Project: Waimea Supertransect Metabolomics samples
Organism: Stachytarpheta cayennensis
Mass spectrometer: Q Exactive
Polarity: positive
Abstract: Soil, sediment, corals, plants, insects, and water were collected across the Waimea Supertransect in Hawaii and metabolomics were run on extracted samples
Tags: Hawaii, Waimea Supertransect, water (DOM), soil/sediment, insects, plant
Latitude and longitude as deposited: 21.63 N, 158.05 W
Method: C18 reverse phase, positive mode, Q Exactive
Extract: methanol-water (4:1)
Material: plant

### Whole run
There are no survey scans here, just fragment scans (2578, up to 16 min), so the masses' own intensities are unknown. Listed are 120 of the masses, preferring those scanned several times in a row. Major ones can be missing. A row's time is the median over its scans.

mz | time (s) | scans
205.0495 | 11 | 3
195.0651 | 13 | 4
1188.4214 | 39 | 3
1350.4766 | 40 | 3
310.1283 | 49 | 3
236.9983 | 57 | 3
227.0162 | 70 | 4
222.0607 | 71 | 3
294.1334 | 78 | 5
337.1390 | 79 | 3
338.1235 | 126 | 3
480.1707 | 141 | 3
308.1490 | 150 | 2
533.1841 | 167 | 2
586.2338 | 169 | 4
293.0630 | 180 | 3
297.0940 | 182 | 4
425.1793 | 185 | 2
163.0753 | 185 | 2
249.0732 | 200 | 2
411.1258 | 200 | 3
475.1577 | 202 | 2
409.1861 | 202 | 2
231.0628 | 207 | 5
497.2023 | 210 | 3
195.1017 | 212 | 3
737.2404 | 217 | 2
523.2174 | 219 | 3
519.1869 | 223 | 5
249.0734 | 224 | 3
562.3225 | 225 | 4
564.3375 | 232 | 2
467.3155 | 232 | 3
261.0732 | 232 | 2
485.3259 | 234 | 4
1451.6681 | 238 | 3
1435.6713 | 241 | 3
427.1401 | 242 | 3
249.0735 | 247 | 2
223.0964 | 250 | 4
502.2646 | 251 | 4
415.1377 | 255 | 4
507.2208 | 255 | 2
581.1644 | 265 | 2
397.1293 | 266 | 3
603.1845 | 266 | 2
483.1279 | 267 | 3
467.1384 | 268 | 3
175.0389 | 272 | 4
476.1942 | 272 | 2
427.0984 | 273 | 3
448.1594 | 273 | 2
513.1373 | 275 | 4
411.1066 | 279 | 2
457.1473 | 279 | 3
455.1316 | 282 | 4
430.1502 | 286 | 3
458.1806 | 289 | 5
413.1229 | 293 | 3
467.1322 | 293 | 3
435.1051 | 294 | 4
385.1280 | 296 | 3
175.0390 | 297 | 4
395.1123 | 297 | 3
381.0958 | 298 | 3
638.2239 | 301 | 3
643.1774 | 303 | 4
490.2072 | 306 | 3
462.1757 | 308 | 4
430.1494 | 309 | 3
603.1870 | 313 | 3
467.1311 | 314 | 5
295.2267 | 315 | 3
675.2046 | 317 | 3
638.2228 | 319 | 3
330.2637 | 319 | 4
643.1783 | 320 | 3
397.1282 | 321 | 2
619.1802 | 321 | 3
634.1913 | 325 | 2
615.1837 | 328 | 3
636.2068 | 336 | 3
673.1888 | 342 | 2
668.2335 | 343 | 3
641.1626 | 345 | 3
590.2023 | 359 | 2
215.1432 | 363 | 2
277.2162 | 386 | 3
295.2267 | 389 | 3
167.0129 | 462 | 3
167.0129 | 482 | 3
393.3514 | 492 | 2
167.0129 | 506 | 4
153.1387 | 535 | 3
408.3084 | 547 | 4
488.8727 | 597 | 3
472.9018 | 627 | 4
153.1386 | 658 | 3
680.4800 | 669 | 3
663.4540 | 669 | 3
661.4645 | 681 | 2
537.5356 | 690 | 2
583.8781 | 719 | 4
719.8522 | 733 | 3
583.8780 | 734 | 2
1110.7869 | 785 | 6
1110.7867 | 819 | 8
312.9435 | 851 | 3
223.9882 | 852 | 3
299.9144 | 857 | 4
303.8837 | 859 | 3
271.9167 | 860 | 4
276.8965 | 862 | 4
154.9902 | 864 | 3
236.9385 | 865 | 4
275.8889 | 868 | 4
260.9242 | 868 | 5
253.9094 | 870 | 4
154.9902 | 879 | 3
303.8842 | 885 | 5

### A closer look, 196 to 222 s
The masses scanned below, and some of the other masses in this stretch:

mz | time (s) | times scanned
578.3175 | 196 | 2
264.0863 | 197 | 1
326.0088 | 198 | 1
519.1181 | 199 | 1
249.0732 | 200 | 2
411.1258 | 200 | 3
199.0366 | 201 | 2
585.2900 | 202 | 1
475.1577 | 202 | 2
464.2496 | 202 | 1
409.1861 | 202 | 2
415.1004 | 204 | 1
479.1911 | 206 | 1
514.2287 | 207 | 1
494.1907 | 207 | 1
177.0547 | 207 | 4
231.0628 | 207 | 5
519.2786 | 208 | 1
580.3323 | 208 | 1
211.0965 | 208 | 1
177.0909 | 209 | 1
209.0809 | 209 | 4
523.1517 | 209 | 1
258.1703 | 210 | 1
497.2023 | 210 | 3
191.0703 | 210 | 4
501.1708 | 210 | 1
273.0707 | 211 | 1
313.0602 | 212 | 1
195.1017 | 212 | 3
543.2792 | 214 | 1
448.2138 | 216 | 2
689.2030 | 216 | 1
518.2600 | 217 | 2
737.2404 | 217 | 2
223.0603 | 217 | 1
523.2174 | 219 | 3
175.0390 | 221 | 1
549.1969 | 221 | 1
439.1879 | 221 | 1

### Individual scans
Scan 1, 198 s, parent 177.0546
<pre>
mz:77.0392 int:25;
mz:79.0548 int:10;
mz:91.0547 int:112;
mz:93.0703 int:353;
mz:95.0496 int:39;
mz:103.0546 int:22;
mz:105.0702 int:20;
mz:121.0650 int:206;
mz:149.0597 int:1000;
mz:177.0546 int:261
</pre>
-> Ion formula C10H9O3+; adduct and structure open. Likely class: Benzofurans.
Fragment ions: m/z 91.0547 C7H7+ loss of C3H2O3 | m/z 93.0703 C7H9+ loss of C3O3 | m/z 121.0650 C8H9O+ loss of C2O2 | m/z 149.0597 C9H9O2+ loss of CO | m/z 177.0546 C10H9O3+ precursor

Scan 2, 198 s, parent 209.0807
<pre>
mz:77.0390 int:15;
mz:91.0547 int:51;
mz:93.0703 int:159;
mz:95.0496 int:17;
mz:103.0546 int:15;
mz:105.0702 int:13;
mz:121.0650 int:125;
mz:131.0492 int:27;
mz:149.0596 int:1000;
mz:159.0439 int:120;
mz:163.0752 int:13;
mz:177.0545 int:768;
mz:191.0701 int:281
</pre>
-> Ion formula C11H13O4+; adduct and structure open.
Fragment ions: m/z 91.0547 C7H7+ loss of C4H6O4 | m/z 93.0703 C7H9+ loss of C4H4O4 | m/z 121.0650 C8H9O+ loss of C3H4O3 | m/z 149.0596 C9H9O2+ loss of C2H4O2 | m/z 159.0439 C10H7O2+ | m/z 177.0545 C10H9O3+ loss of CH4O | m/z 191.0701 C11H11O3+ loss of H2O

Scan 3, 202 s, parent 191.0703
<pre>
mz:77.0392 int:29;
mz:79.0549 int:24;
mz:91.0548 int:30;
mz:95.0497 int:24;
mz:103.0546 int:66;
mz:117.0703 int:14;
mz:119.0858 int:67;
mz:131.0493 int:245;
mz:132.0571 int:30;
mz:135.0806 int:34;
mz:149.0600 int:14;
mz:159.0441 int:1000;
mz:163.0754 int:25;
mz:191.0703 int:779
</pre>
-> Ion formula C11H11O3+; adduct and structure open.
Fragment ions: m/z 103.0546 C8H7+ loss of C3H4O3 | m/z 119.0858 C9H11+ loss of C2O3 | m/z 131.0493 C9H7O+ loss of C2H4O2 | m/z 159.0441 C10H7O2+ loss of CH4O | m/z 191.0703 C11H11O3+ precursor

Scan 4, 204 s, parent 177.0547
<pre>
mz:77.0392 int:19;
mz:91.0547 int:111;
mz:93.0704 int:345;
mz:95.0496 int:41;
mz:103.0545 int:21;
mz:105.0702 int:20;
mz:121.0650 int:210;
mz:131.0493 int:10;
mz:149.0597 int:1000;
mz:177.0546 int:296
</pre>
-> Ion formula C10H9O3+; adduct and structure open. Likely class: Benzofurans.
Fragment ions: m/z 91.0547 C7H7+ loss of C3H2O3 | m/z 93.0704 C7H9+ loss of C3O3 | m/z 95.0496 C6H7O+ loss of C4H2O2 | m/z 121.0650 C8H9O+ loss of C2O2 | m/z 149.0597 C9H9O2+ loss of CO | m/z 177.0546 C10H9O3+ precursor

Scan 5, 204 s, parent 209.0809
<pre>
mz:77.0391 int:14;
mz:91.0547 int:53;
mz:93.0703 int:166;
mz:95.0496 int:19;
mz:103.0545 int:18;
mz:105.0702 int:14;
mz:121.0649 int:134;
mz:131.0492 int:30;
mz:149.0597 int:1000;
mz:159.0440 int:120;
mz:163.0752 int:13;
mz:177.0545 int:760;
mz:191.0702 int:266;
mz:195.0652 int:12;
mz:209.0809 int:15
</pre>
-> Ion formula C11H13O4+; adduct and structure open.
Fragment ions: m/z 91.0547 C7H7+ loss of C4H6O4 | m/z 93.0703 C7H9+ loss of C4H4O4 | m/z 121.0649 C8H9O+ loss of C3H4O3 | m/z 149.0597 C9H9O2+ loss of C2H4O2 | m/z 159.0440 C10H7O2+ | m/z 177.0545 C10H9O3+ loss of CH4O | m/z 191.0702 C11H11O3+ loss of H2O | m/z 209.0809 C11H13O4+ precursor

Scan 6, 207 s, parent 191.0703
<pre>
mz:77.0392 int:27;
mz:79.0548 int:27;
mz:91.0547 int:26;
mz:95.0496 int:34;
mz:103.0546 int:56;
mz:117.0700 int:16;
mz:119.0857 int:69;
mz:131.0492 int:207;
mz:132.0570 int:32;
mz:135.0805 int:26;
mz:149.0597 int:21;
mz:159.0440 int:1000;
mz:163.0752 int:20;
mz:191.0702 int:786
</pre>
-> Ion formula C11H11O3+; adduct and structure open.
Fragment ions: m/z 103.0546 C8H7+ loss of C3H4O3 | m/z 119.0857 C9H11+ loss of C2O3 | m/z 131.0492 C9H7O+ loss of C2H4O2 | m/z 159.0440 C10H7O2+ loss of CH4O | m/z 191.0702 C11H11O3+ precursor

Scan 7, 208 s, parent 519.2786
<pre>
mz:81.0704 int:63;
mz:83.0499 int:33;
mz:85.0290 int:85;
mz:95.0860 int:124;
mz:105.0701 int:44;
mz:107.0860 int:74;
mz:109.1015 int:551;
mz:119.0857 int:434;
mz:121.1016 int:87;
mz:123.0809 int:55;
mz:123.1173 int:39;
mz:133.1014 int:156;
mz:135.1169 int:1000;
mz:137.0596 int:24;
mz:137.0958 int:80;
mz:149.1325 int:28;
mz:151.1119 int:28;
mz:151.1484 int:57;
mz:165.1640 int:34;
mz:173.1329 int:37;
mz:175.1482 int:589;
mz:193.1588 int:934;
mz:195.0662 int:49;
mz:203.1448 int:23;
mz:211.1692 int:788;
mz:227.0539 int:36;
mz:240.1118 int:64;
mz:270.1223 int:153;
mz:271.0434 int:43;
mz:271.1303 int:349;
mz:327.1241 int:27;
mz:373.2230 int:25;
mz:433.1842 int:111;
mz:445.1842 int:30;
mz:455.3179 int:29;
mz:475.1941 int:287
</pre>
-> C25H43O11+; most likely C25H42O11 as [M+H]+. No structure assigned. Likely class: Fatty Acyls.
Fragment ions: m/z 81.0704 C6H9+ | m/z 85.0290 C4H5O2+ | m/z 95.0860 C7H11+ | m/z 105.0701 C8H9+ | m/z 107.0860 C8H11+ | m/z 109.1015 C8H13+ | m/z 119.0857 C9H11+ | m/z 121.1016 C9H13+ | m/z 123.0809 C8H11O+ | m/z 133.1014 C10H13+ | m/z 135.1169 C10H15+ | m/z 137.0958 C9H13O+ | m/z 151.1484 C11H19+ | m/z 175.1482 C13H19+ | m/z 193.1588 C13H21O+ | m/z 195.0662 C10H11O4+ | m/z 211.1692 C13H23O2+

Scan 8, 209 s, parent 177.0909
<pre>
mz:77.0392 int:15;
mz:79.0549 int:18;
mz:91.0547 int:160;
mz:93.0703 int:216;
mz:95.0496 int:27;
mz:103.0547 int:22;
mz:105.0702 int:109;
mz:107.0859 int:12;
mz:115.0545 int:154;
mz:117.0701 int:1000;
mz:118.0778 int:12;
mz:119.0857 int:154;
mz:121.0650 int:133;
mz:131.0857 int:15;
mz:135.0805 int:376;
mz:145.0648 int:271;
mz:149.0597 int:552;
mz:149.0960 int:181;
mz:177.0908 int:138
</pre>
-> Ion formula C11H13O2+; adduct and structure open.
Fragment ions: m/z 91.0547 C7H7+ loss of C4H6O2 | m/z 93.0703 C7H9+ loss of C4H4O2 | m/z 105.0702 C8H9+ loss of C3H4O2 | m/z 115.0545 C9H7+ loss of C2H6O2 | m/z 117.0701 C9H9+ loss of C2H4O2 | m/z 119.0857 C9H11+ loss of C2H2O2 | m/z 121.0650 C8H9O+ loss of C3H4O | m/z 135.0805 C9H11O+ loss of C2H2O | m/z 145.0648 C10H9O+ loss of CH4O | m/z 149.0597 C9H9O2+ loss of C2H4 | m/z 149.0960 C10H13O+ loss of CO | m/z 177.0908 C11H13O2+ precursor

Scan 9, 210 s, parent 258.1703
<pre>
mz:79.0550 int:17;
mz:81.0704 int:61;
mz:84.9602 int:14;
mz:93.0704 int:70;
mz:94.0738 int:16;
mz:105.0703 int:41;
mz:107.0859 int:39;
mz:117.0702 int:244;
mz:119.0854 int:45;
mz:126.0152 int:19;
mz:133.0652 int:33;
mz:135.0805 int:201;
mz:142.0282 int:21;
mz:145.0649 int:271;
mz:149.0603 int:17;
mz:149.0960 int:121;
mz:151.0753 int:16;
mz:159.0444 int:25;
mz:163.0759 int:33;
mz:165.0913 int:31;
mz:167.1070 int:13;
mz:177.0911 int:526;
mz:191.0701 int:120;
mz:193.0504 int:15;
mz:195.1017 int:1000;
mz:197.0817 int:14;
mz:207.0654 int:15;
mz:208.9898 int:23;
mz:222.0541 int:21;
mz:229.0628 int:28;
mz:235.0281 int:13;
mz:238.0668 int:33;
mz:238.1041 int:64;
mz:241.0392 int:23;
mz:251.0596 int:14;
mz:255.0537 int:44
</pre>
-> C13H24NO4+; most likely C13H20O4 as [M+NH4]+. No structure assigned.
Fragment ions: m/z 81.0704 C6H9+ loss of C7H15NO4 | m/z 93.0704 C7H9+ loss of C6H15NO4 | m/z 105.0703 C8H9+ | m/z 117.0702 C9H9+ | m/z 119.0854 C9H11+ | m/z 135.0805 C9H11O+ | m/z 145.0649 C10H9O+ | m/z 149.0960 C10H13O+ | m/z 177.0911 C11H13O2+ | m/z 195.1017 C11H15O3+

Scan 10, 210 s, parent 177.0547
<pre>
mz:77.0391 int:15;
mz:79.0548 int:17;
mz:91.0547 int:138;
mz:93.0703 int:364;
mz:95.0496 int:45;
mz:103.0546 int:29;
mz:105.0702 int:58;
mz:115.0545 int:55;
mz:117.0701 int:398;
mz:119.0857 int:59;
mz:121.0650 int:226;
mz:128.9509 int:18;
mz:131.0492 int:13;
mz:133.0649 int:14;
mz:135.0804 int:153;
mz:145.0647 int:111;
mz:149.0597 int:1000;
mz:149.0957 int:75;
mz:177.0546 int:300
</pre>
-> Ion formula C10H9O3+; adduct and structure open. Likely class: Benzofurans.
Fragment ions: m/z 91.0547 C7H7+ loss of C3H2O3 | m/z 93.0703 C7H9+ loss of C3O3 | m/z 95.0496 C6H7O+ loss of C4H2O2 | m/z 105.0702 C8H9+ loss of C2O3 | m/z 115.0545 C9H7+ loss of CH2O3 | m/z 121.0650 C8H9O+ loss of C2O2 | m/z 149.0597 C9H9O2+ loss of CO | m/z 177.0546 C10H9O3+ precursor

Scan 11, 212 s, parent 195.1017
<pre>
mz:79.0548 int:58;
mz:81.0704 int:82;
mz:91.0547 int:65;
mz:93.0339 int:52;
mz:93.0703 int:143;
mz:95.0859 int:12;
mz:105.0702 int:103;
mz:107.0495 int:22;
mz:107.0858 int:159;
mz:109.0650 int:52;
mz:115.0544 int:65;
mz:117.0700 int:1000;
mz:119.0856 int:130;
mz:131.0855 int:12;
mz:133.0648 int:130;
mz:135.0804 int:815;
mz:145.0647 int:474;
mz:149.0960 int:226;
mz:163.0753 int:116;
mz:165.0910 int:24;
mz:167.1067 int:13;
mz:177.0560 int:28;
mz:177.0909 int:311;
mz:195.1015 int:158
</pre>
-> Ion formula C11H15O3+; adduct and structure open.
Fragment ions: m/z 79.0548 C6H7+ loss of C5H8O3 | m/z 81.0704 C6H9+ loss of C5H6O3 | m/z 91.0547 C7H7+ loss of C4H8O3 | m/z 93.0339 C6H5O+ loss of C5H10O2 | m/z 93.0703 C7H9+ loss of C4H6O3 | m/z 105.0702 C8H9+ loss of C3H6O3 | m/z 107.0858 C8H11+ loss of C3H4O3 | m/z 109.0650 C7H9O+ loss of C4H6O2 | m/z 115.0544 C9H7+ | m/z 117.0700 C9H9+ loss of C2H6O3 | m/z 119.0856 C9H11+ loss of C2H4O3 | m/z 133.0648 C9H9O+ loss of C2H6O2 | m/z 135.0804 C9H11O+ loss of C2H4O2 | m/z 145.0647 C10H9O+ | m/z 149.0960 C10H13O+ loss of CH2O2 | m/z 163.0753 C10H11O2+ loss of CH4O | m/z 177.0909 C11H13O2+ loss of H2O | m/z 195.1015 C11H15O3+ precursor

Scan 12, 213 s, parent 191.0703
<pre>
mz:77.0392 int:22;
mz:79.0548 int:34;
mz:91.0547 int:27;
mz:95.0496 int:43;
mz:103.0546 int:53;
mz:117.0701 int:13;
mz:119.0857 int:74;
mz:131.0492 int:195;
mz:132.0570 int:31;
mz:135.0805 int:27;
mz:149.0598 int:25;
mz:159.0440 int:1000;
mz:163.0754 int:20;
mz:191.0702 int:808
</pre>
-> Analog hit: Sinapyl alcohol | COc1cc(C=CCO)cc(OC)c1O | [M+H-H2O]+ | delta -2.0157 | -H2. Ion formula C11H11O3+. The formula is firmer than the structure.
Fragment ions: m/z 77.0392 C6H5+ loss of C5H6O3 | m/z 79.0548 C6H7+ loss of C5H4O3 | m/z 91.0547 C7H7+ loss of C4H4O3 | m/z 95.0496 C6H7O+ loss of C5H4O2 | m/z 103.0546 C8H7+ loss of C3H4O3 | m/z 117.0701 C9H9+ loss of C2H2O3 | m/z 119.0857 C9H11+ loss of C2O3 | m/z 131.0492 C9H7O+ loss of C2H4O2 | m/z 135.0805 C9H11O+ loss of C2O2 | m/z 149.0598 C9H9O2+ loss of C2H2O | m/z 159.0440 C10H7O2+ loss of CH4O | m/z 163.0754 C10H11O2+ loss of CO | m/z 191.0702 C11H11O3+ precursor

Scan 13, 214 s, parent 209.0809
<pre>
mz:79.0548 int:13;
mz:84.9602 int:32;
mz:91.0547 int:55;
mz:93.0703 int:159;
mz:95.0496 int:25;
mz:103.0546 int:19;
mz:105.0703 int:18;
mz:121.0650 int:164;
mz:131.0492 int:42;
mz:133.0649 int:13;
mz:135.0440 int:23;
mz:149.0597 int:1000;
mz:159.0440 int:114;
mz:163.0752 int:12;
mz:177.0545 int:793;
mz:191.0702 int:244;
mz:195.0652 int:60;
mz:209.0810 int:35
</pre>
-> Ion formula C11H13O4+; adduct and structure open.
Fragment ions: m/z 91.0547 C7H7+ loss of C4H6O4 | m/z 93.0703 C7H9+ loss of C4H4O4 | m/z 121.0650 C8H9O+ loss of C3H4O3 | m/z 131.0492 C9H7O+ loss of C2H6O3 | m/z 149.0597 C9H9O2+ loss of C2H4O2 | m/z 159.0440 C10H7O2+ | m/z 177.0545 C10H9O3+ loss of CH4O | m/z 191.0702 C11H11O3+ loss of H2O | m/z 195.0652 C10H11O4+ loss of CH2 | m/z 209.0810 C11H13O4+ precursor

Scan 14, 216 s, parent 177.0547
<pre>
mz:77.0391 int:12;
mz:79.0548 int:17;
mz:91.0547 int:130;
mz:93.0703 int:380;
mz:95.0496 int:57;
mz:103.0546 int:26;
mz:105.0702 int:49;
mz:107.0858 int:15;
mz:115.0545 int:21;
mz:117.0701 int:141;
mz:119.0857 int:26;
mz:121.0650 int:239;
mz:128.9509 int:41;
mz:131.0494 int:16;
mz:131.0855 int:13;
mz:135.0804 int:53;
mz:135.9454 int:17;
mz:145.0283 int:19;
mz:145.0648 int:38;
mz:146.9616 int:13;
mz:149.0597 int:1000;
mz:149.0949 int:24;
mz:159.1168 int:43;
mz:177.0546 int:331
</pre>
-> Ion formula C10H9O3+; adduct and structure open. Likely class: Benzofurans.
Fragment ions: m/z 91.0547 C7H7+ loss of C3H2O3 | m/z 93.0703 C7H9+ loss of C3O3 | m/z 95.0496 C6H7O+ loss of C4H2O2 | m/z 105.0702 C8H9+ loss of C2O3 | m/z 121.0650 C8H9O+ loss of C2O2 | m/z 149.0597 C9H9O2+ loss of CO | m/z 177.0546 C10H9O3+ precursor

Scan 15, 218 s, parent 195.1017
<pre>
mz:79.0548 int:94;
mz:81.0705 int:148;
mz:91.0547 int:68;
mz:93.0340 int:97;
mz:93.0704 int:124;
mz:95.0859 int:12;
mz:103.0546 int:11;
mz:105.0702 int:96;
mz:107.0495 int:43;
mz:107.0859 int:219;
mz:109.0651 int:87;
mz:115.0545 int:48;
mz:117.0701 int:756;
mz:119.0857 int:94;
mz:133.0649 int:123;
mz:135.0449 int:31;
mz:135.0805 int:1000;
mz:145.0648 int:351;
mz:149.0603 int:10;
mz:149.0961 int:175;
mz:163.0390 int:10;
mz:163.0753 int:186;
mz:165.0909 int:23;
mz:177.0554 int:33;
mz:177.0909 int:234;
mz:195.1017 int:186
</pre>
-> Ion formula C11H15O3+; adduct and structure open.
Fragment ions: m/z 79.0548 C6H7+ loss of C5H8O3 | m/z 81.0705 C6H9+ loss of C5H6O3 | m/z 91.0547 C7H7+ loss of C4H8O3 | m/z 93.0340 C6H5O+ loss of C5H10O2 | m/z 93.0704 C7H9+ loss of C4H6O3 | m/z 105.0702 C8H9+ loss of C3H6O3 | m/z 107.0495 C7H7O+ loss of C4H8O2 | m/z 107.0859 C8H11+ loss of C3H4O3 | m/z 109.0651 C7H9O+ loss of C4H6O2 | m/z 115.0545 C9H7+ | m/z 117.0701 C9H9+ loss of C2H6O3 | m/z 119.0857 C9H11+ loss of C2H4O3 | m/z 133.0649 C9H9O+ loss of C2H6O2 | m/z 135.0805 C9H11O+ loss of C2H4O2 | m/z 145.0648 C10H9O+ | m/z 149.0961 C10H13O+ loss of CH2O2 | m/z 163.0753 C10H11O2+ loss of CH4O | m/z 177.0909 C11H13O2+ loss of H2O | m/z 195.1017 C11H15O3+ precursor

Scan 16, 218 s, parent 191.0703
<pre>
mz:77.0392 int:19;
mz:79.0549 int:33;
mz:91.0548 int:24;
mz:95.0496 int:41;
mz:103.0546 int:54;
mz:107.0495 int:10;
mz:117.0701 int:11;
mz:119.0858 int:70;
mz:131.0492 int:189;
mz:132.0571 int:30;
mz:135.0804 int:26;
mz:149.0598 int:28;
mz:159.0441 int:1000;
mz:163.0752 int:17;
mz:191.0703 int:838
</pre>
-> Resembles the [M+H-H2O]+ spectrum of Sinapyl alcohol (COc1cc(C=CCO)cc(OC)c1O, m/z 193.0859); the precursor differs by -H2. Ion formula C11H11O3+. The formula is firmer than the structure.
Fragment ions: m/z 77.0392 C6H5+ loss of C5H6O3 | m/z 79.0549 C6H7+ loss of C5H4O3 | m/z 91.0548 C7H7+ loss of C4H4O3 | m/z 95.0496 C6H7O+ loss of C5H4O2 | m/z 103.0546 C8H7+ loss of C3H4O3 | m/z 107.0495 C7H7O+ loss of C4H4O2 | m/z 117.0701 C9H9+ loss of C2H2O3 | m/z 119.0858 C9H11+ loss of C2O3 | m/z 131.0492 C9H7O+ loss of C2H4O2 | m/z 135.0804 C9H11O+ loss of C2O2 | m/z 149.0598 C9H9O2+ loss of C2H2O | m/z 159.0441 C10H7O2+ loss of CH4O | m/z 163.0752 C10H11O2+ loss of CO | m/z 191.0703 C11H11O3+ precursor

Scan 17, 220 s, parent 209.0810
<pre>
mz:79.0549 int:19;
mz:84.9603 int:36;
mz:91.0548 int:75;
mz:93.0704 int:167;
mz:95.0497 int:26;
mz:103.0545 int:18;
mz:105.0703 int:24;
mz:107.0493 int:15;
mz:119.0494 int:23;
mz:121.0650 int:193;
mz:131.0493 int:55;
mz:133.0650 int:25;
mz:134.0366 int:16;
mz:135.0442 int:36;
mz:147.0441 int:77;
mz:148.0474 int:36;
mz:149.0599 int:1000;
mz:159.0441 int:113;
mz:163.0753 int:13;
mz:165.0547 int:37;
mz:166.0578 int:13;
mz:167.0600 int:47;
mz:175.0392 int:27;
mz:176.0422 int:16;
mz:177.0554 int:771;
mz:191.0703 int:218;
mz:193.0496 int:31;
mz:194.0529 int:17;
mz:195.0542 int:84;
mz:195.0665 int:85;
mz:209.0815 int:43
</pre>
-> Ion formula C11H13O4+; adduct and structure open.
Fragment ions: m/z 91.0548 C7H7+ loss of C4H6O4 | m/z 93.0704 C7H9+ loss of C4H4O4 | m/z 121.0650 C8H9O+ loss of C3H4O3 | m/z 131.0493 C9H7O+ loss of C2H6O3 | m/z 147.0441 C9H7O2+ loss of C2H6O2 | m/z 149.0599 C9H9O2+ loss of C2H4O2 | m/z 159.0441 C10H7O2+ | m/z 177.0554 C10H9O3+ loss of CH4O | m/z 191.0703 C11H11O3+ loss of H2O | m/z 195.0665 C10H11O4+ loss of CH2 | m/z 209.0815 C11H13O4+ precursor

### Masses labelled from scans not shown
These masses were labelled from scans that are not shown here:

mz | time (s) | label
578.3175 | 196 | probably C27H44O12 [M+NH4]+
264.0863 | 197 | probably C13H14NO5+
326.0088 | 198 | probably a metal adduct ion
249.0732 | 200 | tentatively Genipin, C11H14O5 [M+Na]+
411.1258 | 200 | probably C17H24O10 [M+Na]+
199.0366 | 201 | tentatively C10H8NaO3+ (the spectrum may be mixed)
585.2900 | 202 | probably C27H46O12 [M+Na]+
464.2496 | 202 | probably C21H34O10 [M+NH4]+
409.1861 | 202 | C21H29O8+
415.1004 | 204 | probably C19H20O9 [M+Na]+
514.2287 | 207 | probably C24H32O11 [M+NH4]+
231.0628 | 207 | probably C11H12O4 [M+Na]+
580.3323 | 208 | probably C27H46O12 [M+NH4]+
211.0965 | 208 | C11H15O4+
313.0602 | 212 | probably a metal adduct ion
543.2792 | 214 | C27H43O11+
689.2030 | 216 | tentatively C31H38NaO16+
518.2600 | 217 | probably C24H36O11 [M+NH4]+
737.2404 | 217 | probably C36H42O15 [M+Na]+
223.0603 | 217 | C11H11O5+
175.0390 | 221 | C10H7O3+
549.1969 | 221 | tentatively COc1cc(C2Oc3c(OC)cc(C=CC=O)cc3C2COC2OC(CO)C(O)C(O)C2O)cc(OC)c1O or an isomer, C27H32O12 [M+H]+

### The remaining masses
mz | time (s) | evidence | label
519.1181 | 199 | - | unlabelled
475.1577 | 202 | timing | probably [2M+Na]+ of the molecule that gives 249.0732 (tentatively Genipin)
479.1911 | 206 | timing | probably [M+H-H2O]+ of the molecule that gives 514.2287 (C24H32O11)
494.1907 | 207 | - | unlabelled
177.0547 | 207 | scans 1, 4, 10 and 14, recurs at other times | C10H9O3+ (perhaps background, or a peak's tail)
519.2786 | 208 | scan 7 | probably C25H42O11 [M+H]+
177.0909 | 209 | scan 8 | C11H13O2+
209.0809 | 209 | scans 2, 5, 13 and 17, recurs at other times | C11H13O4+ (perhaps background, or a peak's tail)
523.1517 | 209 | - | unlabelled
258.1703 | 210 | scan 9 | probably C13H20O4 [M+NH4]+
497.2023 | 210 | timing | probably [M+H]+ of the molecule that gives 514.2287 (C24H32O11)
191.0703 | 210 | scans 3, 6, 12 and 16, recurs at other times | C11H11O3+ (perhaps background, or a peak's tail)
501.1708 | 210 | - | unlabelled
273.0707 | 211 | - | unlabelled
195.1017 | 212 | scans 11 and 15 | C11H15O3+
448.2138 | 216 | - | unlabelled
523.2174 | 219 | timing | probably [M+Na]+ of the molecule that gives 518.2600 (C24H36O11)
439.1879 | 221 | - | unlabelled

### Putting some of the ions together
- At 200 s, 2 masses probably come from one molecule, tentatively Genipin (C11H14O5): 249.0732 [M+Na]+ and 475.1577 [2M+Na]+.
- At 207 s, 3 masses probably come from one molecule, C24H32O11: 514.2287 [M+NH4]+, 497.2023 [M+H]+ and 479.1911 [M+H-H2O]+.
- At 217 s, 2 masses probably come from one molecule, C24H36O11: 518.2600 [M+NH4]+ and 523.2174 [M+Na]+.